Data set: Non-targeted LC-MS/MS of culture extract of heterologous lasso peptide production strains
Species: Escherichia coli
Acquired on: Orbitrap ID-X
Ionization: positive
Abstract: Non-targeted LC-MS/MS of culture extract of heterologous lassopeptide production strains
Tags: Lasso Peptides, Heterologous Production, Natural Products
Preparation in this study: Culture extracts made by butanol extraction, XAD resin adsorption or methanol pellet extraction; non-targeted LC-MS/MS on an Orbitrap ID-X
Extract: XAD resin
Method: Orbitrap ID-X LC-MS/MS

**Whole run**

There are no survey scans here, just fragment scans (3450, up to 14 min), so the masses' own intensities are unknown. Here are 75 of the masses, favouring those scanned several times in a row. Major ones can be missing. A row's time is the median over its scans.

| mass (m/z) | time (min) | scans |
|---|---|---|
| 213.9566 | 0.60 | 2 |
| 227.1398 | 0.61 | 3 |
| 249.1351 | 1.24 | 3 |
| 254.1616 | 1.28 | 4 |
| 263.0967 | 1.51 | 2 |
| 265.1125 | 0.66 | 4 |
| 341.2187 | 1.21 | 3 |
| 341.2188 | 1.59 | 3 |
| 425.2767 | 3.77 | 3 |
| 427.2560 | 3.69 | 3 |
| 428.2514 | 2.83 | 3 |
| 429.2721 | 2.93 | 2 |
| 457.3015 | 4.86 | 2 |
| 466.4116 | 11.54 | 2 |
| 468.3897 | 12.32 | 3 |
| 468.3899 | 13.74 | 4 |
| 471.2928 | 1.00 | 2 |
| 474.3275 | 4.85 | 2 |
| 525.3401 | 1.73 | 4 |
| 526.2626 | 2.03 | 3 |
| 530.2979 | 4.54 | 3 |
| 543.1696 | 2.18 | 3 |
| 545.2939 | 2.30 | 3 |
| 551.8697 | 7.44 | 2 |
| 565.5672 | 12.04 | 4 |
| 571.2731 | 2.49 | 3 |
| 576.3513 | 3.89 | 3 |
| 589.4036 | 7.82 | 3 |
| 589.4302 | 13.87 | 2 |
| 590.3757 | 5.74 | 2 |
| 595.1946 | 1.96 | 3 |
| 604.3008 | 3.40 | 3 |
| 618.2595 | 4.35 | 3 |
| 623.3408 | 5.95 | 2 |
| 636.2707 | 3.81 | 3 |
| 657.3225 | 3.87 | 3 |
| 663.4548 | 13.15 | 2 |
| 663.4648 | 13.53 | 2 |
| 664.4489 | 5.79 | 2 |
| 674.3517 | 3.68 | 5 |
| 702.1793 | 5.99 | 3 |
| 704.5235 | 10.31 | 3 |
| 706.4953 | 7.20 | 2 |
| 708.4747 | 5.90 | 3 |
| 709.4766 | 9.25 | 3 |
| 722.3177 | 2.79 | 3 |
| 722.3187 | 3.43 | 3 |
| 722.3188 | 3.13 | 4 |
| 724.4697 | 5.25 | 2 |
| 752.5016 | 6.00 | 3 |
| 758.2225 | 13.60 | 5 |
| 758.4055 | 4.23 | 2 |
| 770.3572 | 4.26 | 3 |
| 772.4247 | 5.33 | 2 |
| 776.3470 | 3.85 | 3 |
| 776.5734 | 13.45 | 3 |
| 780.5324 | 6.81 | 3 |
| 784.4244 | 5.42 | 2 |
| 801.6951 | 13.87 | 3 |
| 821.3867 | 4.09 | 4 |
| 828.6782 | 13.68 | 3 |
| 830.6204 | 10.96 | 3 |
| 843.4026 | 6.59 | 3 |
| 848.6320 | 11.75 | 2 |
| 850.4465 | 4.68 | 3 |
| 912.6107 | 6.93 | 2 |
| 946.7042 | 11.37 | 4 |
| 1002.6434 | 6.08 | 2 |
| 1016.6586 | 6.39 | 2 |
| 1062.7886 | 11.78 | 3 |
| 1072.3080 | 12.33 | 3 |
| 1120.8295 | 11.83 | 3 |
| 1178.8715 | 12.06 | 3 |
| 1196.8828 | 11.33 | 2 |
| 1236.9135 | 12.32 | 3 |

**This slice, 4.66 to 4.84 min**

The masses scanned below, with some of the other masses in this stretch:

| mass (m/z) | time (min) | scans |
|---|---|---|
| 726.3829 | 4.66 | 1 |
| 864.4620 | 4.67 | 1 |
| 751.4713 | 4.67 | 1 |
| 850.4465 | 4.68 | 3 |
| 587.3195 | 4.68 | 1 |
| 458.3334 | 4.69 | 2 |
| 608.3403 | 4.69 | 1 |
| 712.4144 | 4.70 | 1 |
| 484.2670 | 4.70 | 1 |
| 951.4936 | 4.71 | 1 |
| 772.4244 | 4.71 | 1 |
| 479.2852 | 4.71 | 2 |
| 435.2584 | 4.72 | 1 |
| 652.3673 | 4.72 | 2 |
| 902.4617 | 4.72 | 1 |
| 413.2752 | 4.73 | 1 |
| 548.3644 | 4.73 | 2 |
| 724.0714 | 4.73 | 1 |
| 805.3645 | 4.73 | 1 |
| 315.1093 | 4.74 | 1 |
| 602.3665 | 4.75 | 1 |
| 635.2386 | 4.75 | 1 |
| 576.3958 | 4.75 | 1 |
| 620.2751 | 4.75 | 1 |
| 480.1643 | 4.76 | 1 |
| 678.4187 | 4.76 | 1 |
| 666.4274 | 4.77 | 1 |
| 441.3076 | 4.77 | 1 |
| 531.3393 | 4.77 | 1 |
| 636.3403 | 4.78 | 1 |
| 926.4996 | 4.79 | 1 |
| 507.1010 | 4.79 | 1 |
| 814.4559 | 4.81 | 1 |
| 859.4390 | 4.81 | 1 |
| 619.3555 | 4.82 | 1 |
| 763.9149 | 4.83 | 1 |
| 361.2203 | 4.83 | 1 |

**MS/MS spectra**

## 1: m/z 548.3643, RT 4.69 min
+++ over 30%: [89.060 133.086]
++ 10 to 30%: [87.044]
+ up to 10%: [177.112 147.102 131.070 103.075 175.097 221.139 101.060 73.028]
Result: Ion C24H54NO12+, likely [M+NH4]+ of C24H50O12; structure open. Confidence 0.92.
Structure candidates for C24H50O12 [M+NH4]+, most likely first:
- CCOCCOCCOCCOCCOCCOCCOCCOCCOCCOCCOCCO (in silico) (0.13)
- other (0.87)
Peak assignments:
- m/z 87.044 C4H7O2+
- m/z 89.060 C4H9O2+
- m/z 131.070 C6H11O3+
- m/z 147.102 C7H15O3+
- m/z 177.112 C8H17O4+

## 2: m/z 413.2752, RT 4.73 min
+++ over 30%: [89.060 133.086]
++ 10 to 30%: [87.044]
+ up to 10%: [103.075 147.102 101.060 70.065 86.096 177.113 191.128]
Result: Ion C19H41O9+, likely [M+H]+ of C19H40O9; structure open. Confidence 0.91.
Peak assignments:
- m/z 87.044 C4H7O2+
- m/z 89.060 C4H9O2+
- m/z 101.060 C5H9O2+
- m/z 103.075 C5H11O2+
- m/z 147.102 C7H15O3+

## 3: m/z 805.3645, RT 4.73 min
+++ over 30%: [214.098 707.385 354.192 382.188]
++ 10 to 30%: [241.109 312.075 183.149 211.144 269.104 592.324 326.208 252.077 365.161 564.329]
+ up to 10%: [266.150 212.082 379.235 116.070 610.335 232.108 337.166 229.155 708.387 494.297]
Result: Precursor loses H3PO4 to 707.385. Fragments with one fitting formula: 116.070 C5H10NO2+. No formula scored well. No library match.

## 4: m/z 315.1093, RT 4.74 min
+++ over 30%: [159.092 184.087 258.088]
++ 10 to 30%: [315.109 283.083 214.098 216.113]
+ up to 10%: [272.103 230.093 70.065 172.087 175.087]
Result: Ion C15H15N4O4+, likely [M+H]+ of C15H14N4O4; structure open. Confidence 0.96.
Peak assignments:
- m/z 70.065 C4H8N+
- m/z 159.092 C10H11N2+
- m/z 184.087 C11H10N3+
- m/z 214.098 C12H12N3O+
- m/z 216.113 C12H14N3O+ loss of C3HNO3
- m/z 230.093 C12H12N3O2+ loss of C3H3NO2
- m/z 258.088 C13H12N3O3+ loss of C2H3NO
- m/z 272.103 C14H14N3O3+ loss of HNCO
- m/z 283.083 C14H11N4O3+ loss of CH4O
- m/z 315.109 C15H15N4O4+ (precursor)

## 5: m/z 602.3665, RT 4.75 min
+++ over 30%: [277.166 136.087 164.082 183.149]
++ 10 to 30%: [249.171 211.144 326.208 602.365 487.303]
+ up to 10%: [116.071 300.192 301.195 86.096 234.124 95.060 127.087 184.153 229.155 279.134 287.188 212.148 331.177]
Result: Fragments with one fitting formula: 136.087 C7H10N3+, 116.071 C5H10NO2+. No formula scored well. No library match.

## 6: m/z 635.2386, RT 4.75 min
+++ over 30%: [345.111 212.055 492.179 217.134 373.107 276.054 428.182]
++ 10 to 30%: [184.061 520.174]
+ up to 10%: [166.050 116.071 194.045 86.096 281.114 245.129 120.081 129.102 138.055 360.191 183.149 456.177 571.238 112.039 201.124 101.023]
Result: Ion C29H39N4O10S+, likely [M+H]+ of C29H38N4O10S; structure open. Confidence 0.96.
Peak assignments:
- m/z 86.096 C5H12N+
- m/z 116.071 C5H10NO2+
- m/z 120.081 C8H10N+
- m/z 166.050 C8H8NO3+
- m/z 184.061 C8H10NO4+
- m/z 194.045 C9H8NO4+
- m/z 212.055 C9H10NO5+
- m/z 217.134 C13H17N2O+
- m/z 245.129 C14H17N2O2+
- m/z 276.054 C10H14NO6S+
- m/z 281.114 C13H17N2O5+
- m/z 373.107 C15H21N2O7S+
- m/z 428.182 C22H26N3O6+

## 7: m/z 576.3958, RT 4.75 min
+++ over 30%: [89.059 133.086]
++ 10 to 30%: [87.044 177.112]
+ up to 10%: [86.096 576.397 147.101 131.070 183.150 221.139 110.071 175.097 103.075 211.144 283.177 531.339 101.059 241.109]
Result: Ion C26H58NO12+, likely [M+NH4]+ of C26H54O12; structure open. Confidence 0.86. Likely class: Organooxygen compounds.
Peak assignments:
- m/z 87.044 C4H7O2+
- m/z 89.059 C4H9O2+
- m/z 131.070 C6H11O3+
- m/z 147.101 C7H15O3+
- m/z 177.112 C8H17O4+
- m/z 576.397 C26H58NO12+ (precursor)

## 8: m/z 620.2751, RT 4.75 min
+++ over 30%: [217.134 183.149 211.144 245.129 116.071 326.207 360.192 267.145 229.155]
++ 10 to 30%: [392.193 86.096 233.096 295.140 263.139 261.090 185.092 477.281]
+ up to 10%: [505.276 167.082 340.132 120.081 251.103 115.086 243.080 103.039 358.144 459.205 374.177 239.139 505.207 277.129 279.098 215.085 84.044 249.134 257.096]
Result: Ion C29H42N5O8S+, likely [M+H]+ of C29H41N5O8S; structure open. Confidence 0.92.
Structure candidates for C29H41N5O8S [M+H]+, most likely first:
- CSCCC(NC(=O)C(N)CCC(=O)O)C(=O)N1CCCC1C(=O)NC(Cc1ccccc1)C(=O)N1CCCC1C(=O)O (in silico) (0.22)
- other (0.78)
Peak assignments:
- m/z 86.096 C5H12N+
- m/z 116.071 C5H10NO2+
- m/z 120.081 C8H10N+
- m/z 167.082 C8H11N2O2+
- m/z 183.149 C10H19N2O+
- m/z 185.092 C8H13N2O3+
- m/z 211.144 C11H19N2O2+
- m/z 217.134 C13H17N2O+
- m/z 229.155 C11H21N2O3+
- m/z 245.129 C14H17N2O2+
- m/z 251.103 C12H15N2O4+
- m/z 263.139 C14H19N2O3+
- m/z 267.145 C12H19N4O3+
- m/z 295.140 C13H19N4O4+
- m/z 326.207 C16H28N3O4+
- m/z 392.193 C18H26N5O5+

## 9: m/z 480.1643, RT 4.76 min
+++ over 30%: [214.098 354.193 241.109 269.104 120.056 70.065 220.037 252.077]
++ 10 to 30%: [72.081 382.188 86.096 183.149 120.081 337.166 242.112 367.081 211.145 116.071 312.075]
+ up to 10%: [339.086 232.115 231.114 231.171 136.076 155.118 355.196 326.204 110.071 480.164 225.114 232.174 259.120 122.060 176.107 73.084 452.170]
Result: Precursor loses H3PO4 to 382.188. Fragments with one fitting formula: 155.118 C8H15N2O+, 136.076 C8H10NO+, 120.081 C8H10N+, 120.056 C6H6N3+, 116.071 C5H10NO2+, 86.096 C5H12N+, 72.081 C4H10N+, 70.065 C4H8N+. Possible markers: 86.096 (leucine or isoleucine immonium), 70.065 (proline immonium). No formula scored well. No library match.

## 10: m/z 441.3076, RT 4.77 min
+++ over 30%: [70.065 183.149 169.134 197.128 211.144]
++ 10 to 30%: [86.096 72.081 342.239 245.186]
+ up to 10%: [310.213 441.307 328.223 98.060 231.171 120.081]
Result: Ion C22H41N4O5+, likely [M+H]+ of C22H40N4O5; structure open. Confidence 1.00.
Peak assignments:
- m/z 70.065 C4H8N+
- m/z 72.081 C4H10N+
- m/z 86.096 C5H12N+
- m/z 98.060 C5H8NO+
- m/z 169.134 C9H17N2O+
- m/z 183.149 C10H19N2O+
- m/z 197.128 C10H17N2O2+
- m/z 211.144 C11H19N2O2+
- m/z 245.186 C12H25N2O3+
- m/z 310.213 C16H28N3O3+
- m/z 328.223 C16H30N3O4+
- m/z 342.239 C17H32N3O4+ loss of C5H9NO
- m/z 441.307 C22H41N4O5+ (precursor)

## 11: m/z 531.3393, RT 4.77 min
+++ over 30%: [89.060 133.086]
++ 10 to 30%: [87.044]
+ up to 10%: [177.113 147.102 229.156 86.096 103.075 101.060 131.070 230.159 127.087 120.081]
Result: Comes out with scan 1, and the two masses fit one molecule, C24H50O12, as [M+NH4]+ there and [M+H]+ here. The ion is then C24H51O12+.
Peak assignments:
- m/z 87.044 C4H7O2+
- m/z 89.060 C4H9O2+
- m/z 147.102 C7H15O3+
- m/z 177.113 C8H17O4+

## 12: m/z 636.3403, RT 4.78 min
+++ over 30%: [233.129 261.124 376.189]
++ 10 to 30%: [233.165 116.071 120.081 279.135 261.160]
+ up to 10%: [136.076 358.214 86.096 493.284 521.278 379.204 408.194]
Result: Ion C34H46N5O7+, likely [M+H]+ of C34H45N5O7; structure open. Confidence 1.00.
Structure candidates for C34H45N5O7 [M+H]+, most likely first:
- CC(C)CC(NC(=O)C(N)Cc1ccccc1)C(=O)N1CCCC1C(=O)NC(Cc1ccc(O)cc1)C(=O)N1CCCC1C(=O)O (in silico) (0.06)
- CCC(C)C(NC(=O)C(N)Cc1ccccc1)C(=O)N1CCCC1C(=O)NC(Cc1ccc(O)cc1)C(=O)N1CCCC1C(=O)O (in silico) (0.05)
- other (0.89)
Peak assignments:
- m/z 86.096 C5H12N+
- m/z 116.071 C5H10NO2+
- m/z 120.081 C8H10N+
- m/z 136.076 C8H10NO+
- m/z 233.129 C13H17N2O2+
- m/z 233.165 C14H21N2O+
- m/z 261.124 C14H17N2O3+
- m/z 261.160 C15H21N2O2+
- m/z 279.135 C17H17N3O+•

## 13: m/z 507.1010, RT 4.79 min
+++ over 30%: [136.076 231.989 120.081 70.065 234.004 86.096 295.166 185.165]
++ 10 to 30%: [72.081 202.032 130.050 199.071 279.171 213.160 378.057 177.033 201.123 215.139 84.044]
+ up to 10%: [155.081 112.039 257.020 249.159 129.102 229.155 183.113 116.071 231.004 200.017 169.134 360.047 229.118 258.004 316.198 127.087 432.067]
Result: Precursor loses C5H7NO3 to 378.057. Fragments with one fitting formula: 169.134 C9H17N2O+, 155.081 C7H11N2O2+, 136.076 C8H10NO+, 130.050 C5H8NO3+, 129.102 C6H13N2O+, 120.081 C8H10N+, 116.071 C5H10NO2+, 112.039 C5H6NO2+, 86.096 C5H12N+, 84.044 C4H6NO+, 72.081 C4H10N+, 70.065 C4H8N+. Possible markers: 136.076 (tyrosine immonium), 120.081 (phenylalanine immonium), 86.096 (leucine or isoleucine immonium). Candidate ion formulas, none certain: C21H23N4O7S2+, score 0.09. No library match.

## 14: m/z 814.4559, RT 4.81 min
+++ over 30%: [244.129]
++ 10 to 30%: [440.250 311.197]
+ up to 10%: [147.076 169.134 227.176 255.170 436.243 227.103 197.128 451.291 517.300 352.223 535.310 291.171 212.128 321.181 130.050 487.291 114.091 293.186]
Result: Ion C37H64N7O13+, likely [M+H]+ of C37H63N7O13; structure open. Confidence 0.77.
Peak assignments:
- m/z 147.076 C5H11N2O3+
- m/z 169.134 C9H17N2O+
- m/z 227.176 C12H23N2O2+
- m/z 244.129 C10H18N3O4+
- m/z 255.170 C13H23N2O3+
- m/z 311.197 C16H27N2O4+
- m/z 436.243 C22H34N3O6+

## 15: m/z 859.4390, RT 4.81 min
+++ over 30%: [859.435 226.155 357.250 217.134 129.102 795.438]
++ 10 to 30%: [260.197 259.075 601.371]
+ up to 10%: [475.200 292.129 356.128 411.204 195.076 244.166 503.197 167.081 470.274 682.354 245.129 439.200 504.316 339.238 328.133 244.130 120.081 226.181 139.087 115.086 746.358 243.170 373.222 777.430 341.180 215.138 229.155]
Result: Tentative composition C44H59N8O10+. This ion alone may not settle the call. Confidence 0.61.
Peak assignments:
- m/z 129.102 C6H13N2O+
- m/z 167.081 C8H11N2O2+
- m/z 195.076 C9H11N2O3+
- m/z 217.134 C13H17N2O+
- m/z 226.155 C11H20N3O2+
- m/z 244.166 C11H22N3O3+
- m/z 245.129 C14H17N2O2+
- m/z 260.197 C12H26N3O3+
- m/z 292.129 C14H18N3O4+
- m/z 356.128 C23H18NO3+
- m/z 503.197 C32H27N2O4+
- m/z 682.354 C34H48N7O8+
- m/z 859.435 C44H59N8O10+ (precursor)

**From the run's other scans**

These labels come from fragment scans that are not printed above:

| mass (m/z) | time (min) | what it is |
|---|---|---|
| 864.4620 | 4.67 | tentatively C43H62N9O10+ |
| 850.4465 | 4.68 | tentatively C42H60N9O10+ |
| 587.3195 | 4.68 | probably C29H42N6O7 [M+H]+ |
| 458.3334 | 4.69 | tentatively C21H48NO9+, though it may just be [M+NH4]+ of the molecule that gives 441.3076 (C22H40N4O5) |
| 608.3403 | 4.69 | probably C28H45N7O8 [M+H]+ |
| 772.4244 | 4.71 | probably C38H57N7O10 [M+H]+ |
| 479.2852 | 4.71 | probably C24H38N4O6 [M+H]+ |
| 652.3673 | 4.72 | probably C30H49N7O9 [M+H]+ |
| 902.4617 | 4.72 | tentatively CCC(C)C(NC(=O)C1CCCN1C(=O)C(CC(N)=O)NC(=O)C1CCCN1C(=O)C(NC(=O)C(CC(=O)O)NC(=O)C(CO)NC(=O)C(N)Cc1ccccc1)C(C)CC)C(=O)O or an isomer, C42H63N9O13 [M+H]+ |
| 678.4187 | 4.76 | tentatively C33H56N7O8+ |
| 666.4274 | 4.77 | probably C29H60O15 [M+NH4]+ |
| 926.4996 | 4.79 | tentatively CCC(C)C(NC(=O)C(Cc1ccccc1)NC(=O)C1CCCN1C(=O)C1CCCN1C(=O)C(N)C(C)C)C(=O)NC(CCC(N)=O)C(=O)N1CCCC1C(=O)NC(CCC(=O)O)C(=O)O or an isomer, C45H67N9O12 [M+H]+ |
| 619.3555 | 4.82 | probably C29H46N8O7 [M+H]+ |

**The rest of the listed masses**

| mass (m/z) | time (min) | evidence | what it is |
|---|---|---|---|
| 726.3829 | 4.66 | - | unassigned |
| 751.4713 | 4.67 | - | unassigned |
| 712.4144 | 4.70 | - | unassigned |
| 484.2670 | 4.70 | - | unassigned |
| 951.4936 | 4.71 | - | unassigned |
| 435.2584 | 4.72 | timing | probably [M+Na]+ of the molecule that gives 413.2752 (C19H40O9), in a PEG-type series, so probably a contaminant |
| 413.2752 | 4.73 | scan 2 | probably C19H40O9 [M+H]+, in a PEG-type series, so probably a contaminant |
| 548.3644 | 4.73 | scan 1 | probably C24H50O12 [M+NH4]+, in a PEG-type series, so probably a contaminant |
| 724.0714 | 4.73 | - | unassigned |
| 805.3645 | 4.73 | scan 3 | unassigned |
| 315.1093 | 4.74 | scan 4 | probably C15H14N4O4 [M+H]+ |
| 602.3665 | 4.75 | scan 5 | unassigned |
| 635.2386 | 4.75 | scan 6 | probably C29H38N4O10S [M+H]+ |
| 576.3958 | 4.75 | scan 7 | probably C26H54O12 [M+NH4]+ |
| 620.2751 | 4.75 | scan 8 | probably C29H41N5O8S [M+H]+ |
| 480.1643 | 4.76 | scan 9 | unassigned |
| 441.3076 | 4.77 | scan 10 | probably C22H40N4O5 [M+H]+ |
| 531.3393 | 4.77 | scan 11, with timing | probably [M+H]+ of the molecule that gives 548.3644 (C24H50O12), in a PEG-type series, so probably a contaminant |
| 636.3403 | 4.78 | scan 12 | probably C34H45N5O7 [M+H]+ |
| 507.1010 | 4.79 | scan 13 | unassigned |
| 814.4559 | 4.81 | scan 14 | probably C37H63N7O13 [M+H]+ |
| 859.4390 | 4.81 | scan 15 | tentatively C44H59N8O10+ |
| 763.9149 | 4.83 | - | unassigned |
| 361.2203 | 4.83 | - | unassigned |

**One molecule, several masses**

- At 4.73 min, 2 masses probably come from one molecule, C19H40O9, in a PEG-type series, so probably a contaminant: 413.2752 [M+H]+ and 435.2584 [M+Na]+.
- At 4.73 min, 2 masses probably come from one molecule, C24H50O12, in a PEG-type series, so probably a contaminant: 548.3644 [M+NH4]+ and 531.3393 [M+H]+.